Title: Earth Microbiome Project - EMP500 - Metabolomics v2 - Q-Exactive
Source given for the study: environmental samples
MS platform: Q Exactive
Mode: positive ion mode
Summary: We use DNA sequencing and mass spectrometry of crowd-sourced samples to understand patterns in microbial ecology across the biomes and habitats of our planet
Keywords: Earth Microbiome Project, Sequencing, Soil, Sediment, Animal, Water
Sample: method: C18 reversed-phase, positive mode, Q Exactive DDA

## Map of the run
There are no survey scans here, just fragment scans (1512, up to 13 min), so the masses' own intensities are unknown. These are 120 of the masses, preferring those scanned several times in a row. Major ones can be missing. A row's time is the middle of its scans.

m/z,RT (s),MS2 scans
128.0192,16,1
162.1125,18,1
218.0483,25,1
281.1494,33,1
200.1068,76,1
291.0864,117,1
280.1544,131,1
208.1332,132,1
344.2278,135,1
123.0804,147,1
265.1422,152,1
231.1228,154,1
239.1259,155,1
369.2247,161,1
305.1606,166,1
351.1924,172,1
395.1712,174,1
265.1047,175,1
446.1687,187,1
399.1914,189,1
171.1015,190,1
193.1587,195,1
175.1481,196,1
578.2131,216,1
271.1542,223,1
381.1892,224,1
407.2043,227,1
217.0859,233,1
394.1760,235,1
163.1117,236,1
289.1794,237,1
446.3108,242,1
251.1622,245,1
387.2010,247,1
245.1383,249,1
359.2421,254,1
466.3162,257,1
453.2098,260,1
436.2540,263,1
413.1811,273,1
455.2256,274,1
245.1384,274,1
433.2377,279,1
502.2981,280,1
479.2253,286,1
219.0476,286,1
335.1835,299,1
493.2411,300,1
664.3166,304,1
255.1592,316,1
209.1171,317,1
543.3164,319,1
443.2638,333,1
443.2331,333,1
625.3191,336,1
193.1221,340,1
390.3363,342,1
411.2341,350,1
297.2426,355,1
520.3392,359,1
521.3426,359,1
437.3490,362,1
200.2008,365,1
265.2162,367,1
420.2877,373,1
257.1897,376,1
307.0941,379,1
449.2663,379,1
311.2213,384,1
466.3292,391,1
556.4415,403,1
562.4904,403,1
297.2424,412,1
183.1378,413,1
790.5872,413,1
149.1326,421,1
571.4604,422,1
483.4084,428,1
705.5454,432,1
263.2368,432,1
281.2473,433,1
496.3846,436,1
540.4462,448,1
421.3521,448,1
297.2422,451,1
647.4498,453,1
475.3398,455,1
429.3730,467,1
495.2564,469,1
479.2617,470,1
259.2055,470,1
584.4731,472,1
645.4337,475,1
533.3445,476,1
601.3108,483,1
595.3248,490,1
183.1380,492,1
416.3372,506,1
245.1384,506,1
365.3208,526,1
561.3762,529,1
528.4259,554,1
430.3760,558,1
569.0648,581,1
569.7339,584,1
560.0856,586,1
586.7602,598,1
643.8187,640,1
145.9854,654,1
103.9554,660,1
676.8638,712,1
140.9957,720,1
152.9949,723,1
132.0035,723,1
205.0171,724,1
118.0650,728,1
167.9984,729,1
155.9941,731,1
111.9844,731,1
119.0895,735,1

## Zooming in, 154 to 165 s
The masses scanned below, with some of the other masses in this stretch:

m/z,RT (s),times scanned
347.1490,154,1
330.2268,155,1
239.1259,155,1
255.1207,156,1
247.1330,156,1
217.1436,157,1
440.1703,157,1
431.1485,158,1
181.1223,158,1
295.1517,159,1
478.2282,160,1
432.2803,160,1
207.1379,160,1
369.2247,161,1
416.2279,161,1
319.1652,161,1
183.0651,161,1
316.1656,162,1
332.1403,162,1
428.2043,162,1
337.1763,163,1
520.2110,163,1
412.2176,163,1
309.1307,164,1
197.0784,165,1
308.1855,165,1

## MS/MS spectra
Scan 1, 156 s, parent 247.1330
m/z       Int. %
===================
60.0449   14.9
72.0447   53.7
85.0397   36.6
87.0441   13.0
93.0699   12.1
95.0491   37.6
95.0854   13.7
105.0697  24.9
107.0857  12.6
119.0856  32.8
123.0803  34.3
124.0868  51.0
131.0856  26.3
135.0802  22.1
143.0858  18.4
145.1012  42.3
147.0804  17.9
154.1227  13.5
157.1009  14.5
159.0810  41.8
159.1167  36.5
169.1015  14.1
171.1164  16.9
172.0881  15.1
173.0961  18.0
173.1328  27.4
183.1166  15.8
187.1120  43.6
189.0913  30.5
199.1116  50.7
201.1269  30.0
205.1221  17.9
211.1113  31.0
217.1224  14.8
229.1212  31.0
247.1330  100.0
Ion formula C15H19O3+; adduct and structure open.
Peak assignments: 87.0441 C4H7O2+; 93.0699 C7H9+; 95.0491 C6H7O+; 95.0854 C7H11+; 105.0697 C8H9+; 107.0857 C8H11+; 119.0856 C9H11+; 123.0803 C8H11O+; 131.0856 C10H11+; 135.0802 C9H11O+; 143.0858 C11H11+; 145.1012 C11H13+; 147.0804 C10H11O+; 157.1009 C12H13+ (C3H6O3 lost); 159.0810 C11H11O+ (C4H8O2 lost); 159.1167 C12H15+ (C3H4O3 lost); 169.1015 C13H13+ (C2H6O3 lost); 171.1164 C13H15+ (C2H4O3 lost); 172.0881 C12H12O+•; 173.0961 C12H13O+ (C3H6O2 lost); 173.1328 C13H17+ (C2H2O3 lost); 183.1166 C14H15+ (CH2O2 + H2O lost); 187.1120 C13H15O+ (C2H4O2 lost); 189.0913 C12H13O2+ (C3H6O lost); 199.1116 C14H15O+ (CH4O2 lost); 201.1269 C14H17O+ (CH2O2 lost); 205.1221 C13H17O2+ (C2H2O lost); 211.1113 C15H15O+ (2 H2O lost); 217.1224 C14H17O2+ (CH2O lost); 247.1330 C15H19O3+ precursor

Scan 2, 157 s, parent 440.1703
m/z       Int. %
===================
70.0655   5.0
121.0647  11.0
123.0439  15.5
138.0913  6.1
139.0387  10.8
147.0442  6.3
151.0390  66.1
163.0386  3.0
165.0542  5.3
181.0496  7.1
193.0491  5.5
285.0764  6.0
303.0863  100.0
Ion formula C24H26NO7+; adduct and structure open.
Peak assignments: 70.0655 C4H8N+; 121.0647 C8H9O+; 123.0439 C7H7O2+; 138.0913 C8H12NO+; 139.0387 C7H7O3+; 147.0442 C9H7O2+; 151.0390 C8H7O3+; 165.0542 C9H9O3+; 181.0496 C9H9O4+; 193.0491 C10H9O4+; 285.0764 C16H13O5+; 303.0863 C16H15O6+

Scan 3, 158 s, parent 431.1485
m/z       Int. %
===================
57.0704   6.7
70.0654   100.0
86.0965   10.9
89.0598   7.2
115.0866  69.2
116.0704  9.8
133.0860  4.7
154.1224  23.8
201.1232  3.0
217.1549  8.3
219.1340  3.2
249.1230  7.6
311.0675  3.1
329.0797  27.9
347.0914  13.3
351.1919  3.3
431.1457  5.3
Candidate ion formulas, none certain: C18H27N2O8S+ 0.59. Under C18H27N2O8S+: fragments: 347.0914 C13H19N2O7S+, 329.0797 C13H17N2O6S+, 249.1230 C13H17N2O3+, 217.1549 C10H21N2O3+, 154.1224 C9H16NO+, 133.0860 C6H13O3+, 116.0704 C5H10NO2+, 115.0866 C5H11N2O+, 89.0598 C4H9O2+, 86.0965 C5H12N+, 70.0654 C4H8N+, 57.0704 C4H9+. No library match.

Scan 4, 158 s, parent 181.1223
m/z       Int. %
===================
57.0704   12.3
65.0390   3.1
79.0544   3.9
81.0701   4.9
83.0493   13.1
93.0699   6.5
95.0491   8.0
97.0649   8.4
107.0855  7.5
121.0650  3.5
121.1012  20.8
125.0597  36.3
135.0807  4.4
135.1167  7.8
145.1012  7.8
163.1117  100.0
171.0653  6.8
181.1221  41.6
Ion formula C11H17O2+; adduct and structure open.
Peak assignments: 57.0704 C4H9+; 81.0701 C6H9+; 83.0493 C5H7O+ (C6H10O lost); 93.0699 C7H9+ (C4H8O2 lost); 95.0491 C6H7O+ (C5H10O lost); 97.0649 C6H9O+ (C5H8O lost); 107.0855 C8H11+ (C3H6O2 lost); 121.1012 C9H13+ (C2H4O2 lost); 125.0597 C7H9O2+ (C4H8 lost); 135.0807 C9H11O+ (C2H6O lost); 135.1167 C10H15+ (CH2O2 lost); 145.1012 C11H13+ (2 H2O lost); 163.1117 C11H15O+ (H2O lost); 181.1221 C11H17O2+ precursor

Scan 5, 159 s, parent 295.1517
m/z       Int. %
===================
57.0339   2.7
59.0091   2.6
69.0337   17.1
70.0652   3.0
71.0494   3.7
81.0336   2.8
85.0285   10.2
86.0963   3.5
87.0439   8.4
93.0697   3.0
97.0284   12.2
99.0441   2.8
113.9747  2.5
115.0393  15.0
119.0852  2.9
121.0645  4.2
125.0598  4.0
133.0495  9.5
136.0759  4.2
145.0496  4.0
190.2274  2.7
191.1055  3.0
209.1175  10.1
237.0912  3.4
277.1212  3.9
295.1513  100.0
By mass alone: 145.0496 C6H9O4+, 136.0759 C8H10NO+, 133.0495 C5H9O4+, 125.0598 C7H9O2+, 119.0852 C9H11+, 115.0393 C5H7O3+, 99.0441 C5H7O2+, 97.0284 C5H5O2+, 93.0697 C7H9+, 87.0439 C4H7O2+, 86.0963 C5H12N+, 85.0285 C4H5O2+, 81.0336 C5H5O+, 71.0494 C4H7O+, 70.0652 C4H8N+, 69.0337 C4H5O+, 57.0339 C3H5O+. Possible markers: 136.0759 (tyrosine immonium), 86.0963 (leucine or isoleucine immonium), 70.0652 (proline immonium). No confident formula. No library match.

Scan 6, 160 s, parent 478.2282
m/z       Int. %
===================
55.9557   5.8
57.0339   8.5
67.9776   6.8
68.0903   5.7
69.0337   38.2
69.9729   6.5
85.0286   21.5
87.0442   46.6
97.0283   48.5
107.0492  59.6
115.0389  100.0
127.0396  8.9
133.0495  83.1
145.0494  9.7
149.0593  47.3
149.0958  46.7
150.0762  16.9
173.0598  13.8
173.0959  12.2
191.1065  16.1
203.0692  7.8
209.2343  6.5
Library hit: c1cc(CCC(C)OC2OC(COC3OCC(O)(CO)C3O)C(O)C(O)C2O)ccc1O; C21H32O11; [M+NH4]+. Stereochemistry is not determined. Class: Lipids and lipid-like molecules > Fatty Acyls.
Peak assignments: 57.0339 C3H5O+; 69.0337 C4H5O+; 85.0286 C4H5O2+; 87.0442 C4H7O2+; 97.0283 C5H5O2+; 107.0492 C7H7O+; 115.0389 C5H7O3+; 127.0396 C6H7O3+; 133.0495 C5H9O4+; 145.0494 C6H9O4+; 149.0593 C9H9O2+; 149.0958 C10H13O+; 150.0762 C5H12NO4+; 173.0598 C11H9O2+; 173.0959 C12H13O+; 191.1065 C12H15O2+

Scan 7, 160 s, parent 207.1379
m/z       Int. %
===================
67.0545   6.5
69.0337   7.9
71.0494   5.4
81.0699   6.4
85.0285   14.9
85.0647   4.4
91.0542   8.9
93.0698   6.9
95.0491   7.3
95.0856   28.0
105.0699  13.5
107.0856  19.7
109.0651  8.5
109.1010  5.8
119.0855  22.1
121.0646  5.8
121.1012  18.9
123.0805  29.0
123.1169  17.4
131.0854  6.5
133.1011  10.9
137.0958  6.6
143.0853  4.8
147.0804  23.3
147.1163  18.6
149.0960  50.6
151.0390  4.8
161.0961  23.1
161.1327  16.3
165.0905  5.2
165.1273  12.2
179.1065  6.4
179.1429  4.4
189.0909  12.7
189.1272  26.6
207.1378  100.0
Ion formula C13H19O2+; adduct and structure open.
Peak assignments: 67.0545 C5H7+; 69.0337 C4H5O+; 71.0494 C4H7O+; 81.0699 C6H9+; 85.0285 C4H5O2+; 85.0647 C5H9O+; 91.0542 C7H7+; 93.0698 C7H9+; 95.0491 C6H7O+; 95.0856 C7H11+; 105.0699 C8H9+; 107.0856 C8H11+; 109.0651 C7H9O+ (C6H10O lost); 109.1010 C8H13+ (C5H6O2 lost); 119.0855 C9H11+ (C4H8O2 lost); 121.0646 C8H9O+ (C5H10O lost); 121.1012 C9H13+ (C4H6O2 lost); 123.0805 C8H11O+ (C5H8O lost); 123.1169 C9H15+ (C4H4O2 lost); 131.0854 C10H11+ (C3H8O2 lost); 133.1011 C10H13+ (C3H6O2 lost); 137.0958 C9H13O+ (C4H6O lost); 143.0853 C11H11+; 147.0804 C10H11O+ (C3H8O lost); 147.1163 C11H15+ (C2H4O2 lost); 149.0960 C10H13O+ (C3H6O lost); 161.0961 C11H13O+ (C2H6O lost); 161.1327 C12H17+ (CH2O2 lost); 165.0905 C10H13O2+ (C3H6 lost); 165.1273 C11H17O+ (C2H2O lost); 179.1065 C11H15O2+ (C2H4 lost); 179.1429 C12H19O+ (CO lost); 189.1272 C13H17O+ (H2O lost); 207.1378 C13H19O2+ precursor
Ranked candidates for C13H18O2 [M+H]+: 0.08 4-Oxo-b-ionone, CC(=O)C=CC1=C(C)C(=O)CCC1(C)C; 0.05 3,5,5-trimethyl-4-[(E)-3-oxobut-1-enyl]cyclohex-2-en-1-one, CC(=O)C=CC1C(C)=CC(=O)CC1(C)C; 0.87 none of these

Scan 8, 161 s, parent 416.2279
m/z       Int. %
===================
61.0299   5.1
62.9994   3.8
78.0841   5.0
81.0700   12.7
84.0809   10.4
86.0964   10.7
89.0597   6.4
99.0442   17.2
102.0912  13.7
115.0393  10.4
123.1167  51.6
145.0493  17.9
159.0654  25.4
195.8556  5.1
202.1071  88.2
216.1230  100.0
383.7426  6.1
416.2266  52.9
Ion formula C20H34NO8+; adduct and structure open.
Peak assignments: 81.0700 C6H9+; 84.0809 C5H10N+; 86.0964 C5H12N+; 89.0597 C4H9O2+; 99.0442 C5H7O2+; 102.0912 C5H12NO+; 115.0393 C5H7O3+; 123.1167 C9H15+; 145.0493 C6H9O4+; 159.0654 C7H11O4+; 202.1071 C9H16NO4+; 216.1230 C10H18NO4+; 416.2266 C20H34NO8+ precursor

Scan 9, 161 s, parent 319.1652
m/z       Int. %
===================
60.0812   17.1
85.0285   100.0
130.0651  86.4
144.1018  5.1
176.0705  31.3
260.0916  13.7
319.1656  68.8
[M+H]+ of C17H22N2O4; best candidate, uncertain: C[N+](C)(C)CC(CC(=O)[O-])OC(=O)Cc1c[nH]c2ccccc12. Likely class: Indoles and derivatives.
Peak assignments: 60.0812 C3H10N+; 85.0285 C4H5O2+; 130.0651 C9H8N+; 144.1018 C7H14NO2+; 176.0705 C10H10NO2+; 260.0916 C14H14NO4+ (C3H9N lost); 319.1656 C17H23N2O4+ precursor
Ranked candidates for C17H22N2O4 [M+H]+: 0.62 C[N+](C)(C)CC(CC(=O)[O-])OC(=O)Cc1c[nH]c2ccccc12; 0.38 none of these

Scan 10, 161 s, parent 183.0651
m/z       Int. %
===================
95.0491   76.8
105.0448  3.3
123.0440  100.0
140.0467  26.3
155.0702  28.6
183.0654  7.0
Neutral formula C9H10O4 ([M+H]+); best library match Syringaldehyde, SMILES COc1cc(C=O)cc(OC)c1O. (Benzenoids / Phenols).
Peak assignments: 95.0491 C6H7O+ (C3H4O3 lost); 123.0440 C7H7O2+ (C2H4O2 lost); 140.0467 C7H8O3+•; 155.0702 C8H11O3+ (CO lost); 183.0654 C9H11O4+ precursor

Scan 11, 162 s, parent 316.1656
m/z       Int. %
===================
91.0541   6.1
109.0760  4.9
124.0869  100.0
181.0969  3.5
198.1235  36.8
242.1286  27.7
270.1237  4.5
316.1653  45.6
Likely formula C17H21N3O3 ([M+H]+, ion C17H22N3O3+). Likely class: Carboxylic acids and derivatives.
Peak assignments: 91.0541 C7H7+; 109.0760 C6H9N2+; 124.0869 C6H10N3+; 198.1235 C9H16N3O2+; 242.1286 C14H16N3O+ (C3H6O2 lost); 270.1237 C15H16N3O2+ (C2H6O lost); 316.1653 C17H22N3O3+ precursor

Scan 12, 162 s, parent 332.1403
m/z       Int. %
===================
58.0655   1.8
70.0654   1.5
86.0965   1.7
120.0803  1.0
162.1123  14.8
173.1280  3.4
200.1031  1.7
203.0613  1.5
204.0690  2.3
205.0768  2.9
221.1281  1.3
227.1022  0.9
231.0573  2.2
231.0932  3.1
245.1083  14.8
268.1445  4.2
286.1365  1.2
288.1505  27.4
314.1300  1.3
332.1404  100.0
Likely formula C17H18FN3O3 ([M+H]+, ion C17H19FN3O3+). Likely class: Quinolines and derivatives.
Peak assignments: 58.0655 C3H8N+; 70.0654 C4H8N+; 86.0965 C5H12N+; 200.1031 C8H14N3O3+; 221.1281 C12H17N2O2+; 231.0573 C12H8FN2O2+; 231.0932 C13H12FN2O+; 245.1083 C14H14FN2O+ (C3H5NO2 lost); 288.1505 C16H19FN3O+ (CO2 lost); 314.1300 C17H17FN3O2+ (H2O lost); 332.1404 C17H19FN3O3+ precursor

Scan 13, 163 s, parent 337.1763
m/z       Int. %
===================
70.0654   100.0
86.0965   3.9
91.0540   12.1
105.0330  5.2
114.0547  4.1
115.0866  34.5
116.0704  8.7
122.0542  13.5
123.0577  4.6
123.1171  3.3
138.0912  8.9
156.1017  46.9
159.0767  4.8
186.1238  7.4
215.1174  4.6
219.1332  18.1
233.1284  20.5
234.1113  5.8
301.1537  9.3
By mass alone: 156.1017 C8H14NO2+, 138.0912 C8H12NO+, 116.0704 C5H10NO2+, 115.0866 C5H11N2O+, 105.0330 C7H5O+, 91.0540 C7H7+, 70.0654 C4H8N+. Possible markers: 70.0654 (proline immonium). Candidate ion formulas, none certain: C17H25N2O5+ 0.18. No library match.

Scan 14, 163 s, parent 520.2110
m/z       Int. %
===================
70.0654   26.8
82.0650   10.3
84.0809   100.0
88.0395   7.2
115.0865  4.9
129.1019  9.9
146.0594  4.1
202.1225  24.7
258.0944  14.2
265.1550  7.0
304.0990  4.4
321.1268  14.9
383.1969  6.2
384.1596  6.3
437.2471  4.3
By mass alone: 129.1019 C6H13N2O+, 88.0395 C3H6NO2+, 84.0809 C5H10N+, 82.0650 C5H8N+, 70.0654 C4H8N+. Possible markers: 84.0809 (lysine or pipecolate immonium), 70.0654 (proline immonium). Candidate ion formulas, none certain: C25H34N3O7S+ 0.41. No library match.

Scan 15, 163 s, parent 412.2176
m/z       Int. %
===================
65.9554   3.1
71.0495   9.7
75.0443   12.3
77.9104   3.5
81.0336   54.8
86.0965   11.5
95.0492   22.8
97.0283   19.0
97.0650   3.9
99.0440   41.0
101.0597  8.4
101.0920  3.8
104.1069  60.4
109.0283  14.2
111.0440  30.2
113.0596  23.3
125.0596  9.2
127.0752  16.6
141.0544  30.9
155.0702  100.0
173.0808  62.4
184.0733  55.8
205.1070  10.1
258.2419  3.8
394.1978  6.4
Candidate ion formulas, none certain: C17H34NO10+ 0.89. Under C17H34NO10+: fragments: 205.1070 C9H17O5+, 173.0808 C8H13O4+, 155.0702 C8H11O3+, 141.0544 C7H9O3+, 127.0752 C7H11O2+, 125.0596 C7H9O2+, 113.0596 C6H9O2+, 111.0440 C6H7O2+, 109.0283 C6H5O2+, 101.0597 C5H9O2+, 99.0440 C5H7O2+, 97.0283 C5H5O2+, 95.0492 C6H7O+, 81.0336 C5H5O+, 75.0443 C3H7O2+, 71.0495 C4H7O+. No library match.

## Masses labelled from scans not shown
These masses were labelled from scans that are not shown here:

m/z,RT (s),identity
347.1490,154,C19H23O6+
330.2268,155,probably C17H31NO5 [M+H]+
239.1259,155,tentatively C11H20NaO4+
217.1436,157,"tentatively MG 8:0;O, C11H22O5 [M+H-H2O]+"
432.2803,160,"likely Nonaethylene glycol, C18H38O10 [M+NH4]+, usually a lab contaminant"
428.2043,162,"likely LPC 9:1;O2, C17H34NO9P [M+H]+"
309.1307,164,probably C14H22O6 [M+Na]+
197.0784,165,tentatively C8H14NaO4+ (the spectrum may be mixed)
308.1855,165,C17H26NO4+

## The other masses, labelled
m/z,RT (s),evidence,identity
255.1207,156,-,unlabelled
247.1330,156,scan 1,C15H19O3+
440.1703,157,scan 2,C24H26NO7+
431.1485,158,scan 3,unlabelled
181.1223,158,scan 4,C11H17O2+
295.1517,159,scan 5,unlabelled
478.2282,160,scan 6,"putatively CC(CCc1ccc(O)cc1)OC1OC(COC2OCC(O)(CO)C2O)C(O)C(O)C1O or an isomer, C21H32O11 [M+NH4]+"
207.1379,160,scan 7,C13H19O2+
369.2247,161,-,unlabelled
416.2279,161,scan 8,C20H34NO8+
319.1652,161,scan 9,"tentatively C[N+](C)(C)CC(CC(=O)[O-])OC(=O)Cc1c[nH]c2ccccc12, C17H22N2O4 [M+H]+"
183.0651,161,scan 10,"putatively Syringaldehyde, C9H10O4 [M+H]+"
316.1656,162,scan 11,probably C17H21N3O3 [M+H]+
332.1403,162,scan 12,probably C17H18FN3O3 [M+H]+
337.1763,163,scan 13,unlabelled
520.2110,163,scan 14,unlabelled
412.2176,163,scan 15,unlabelled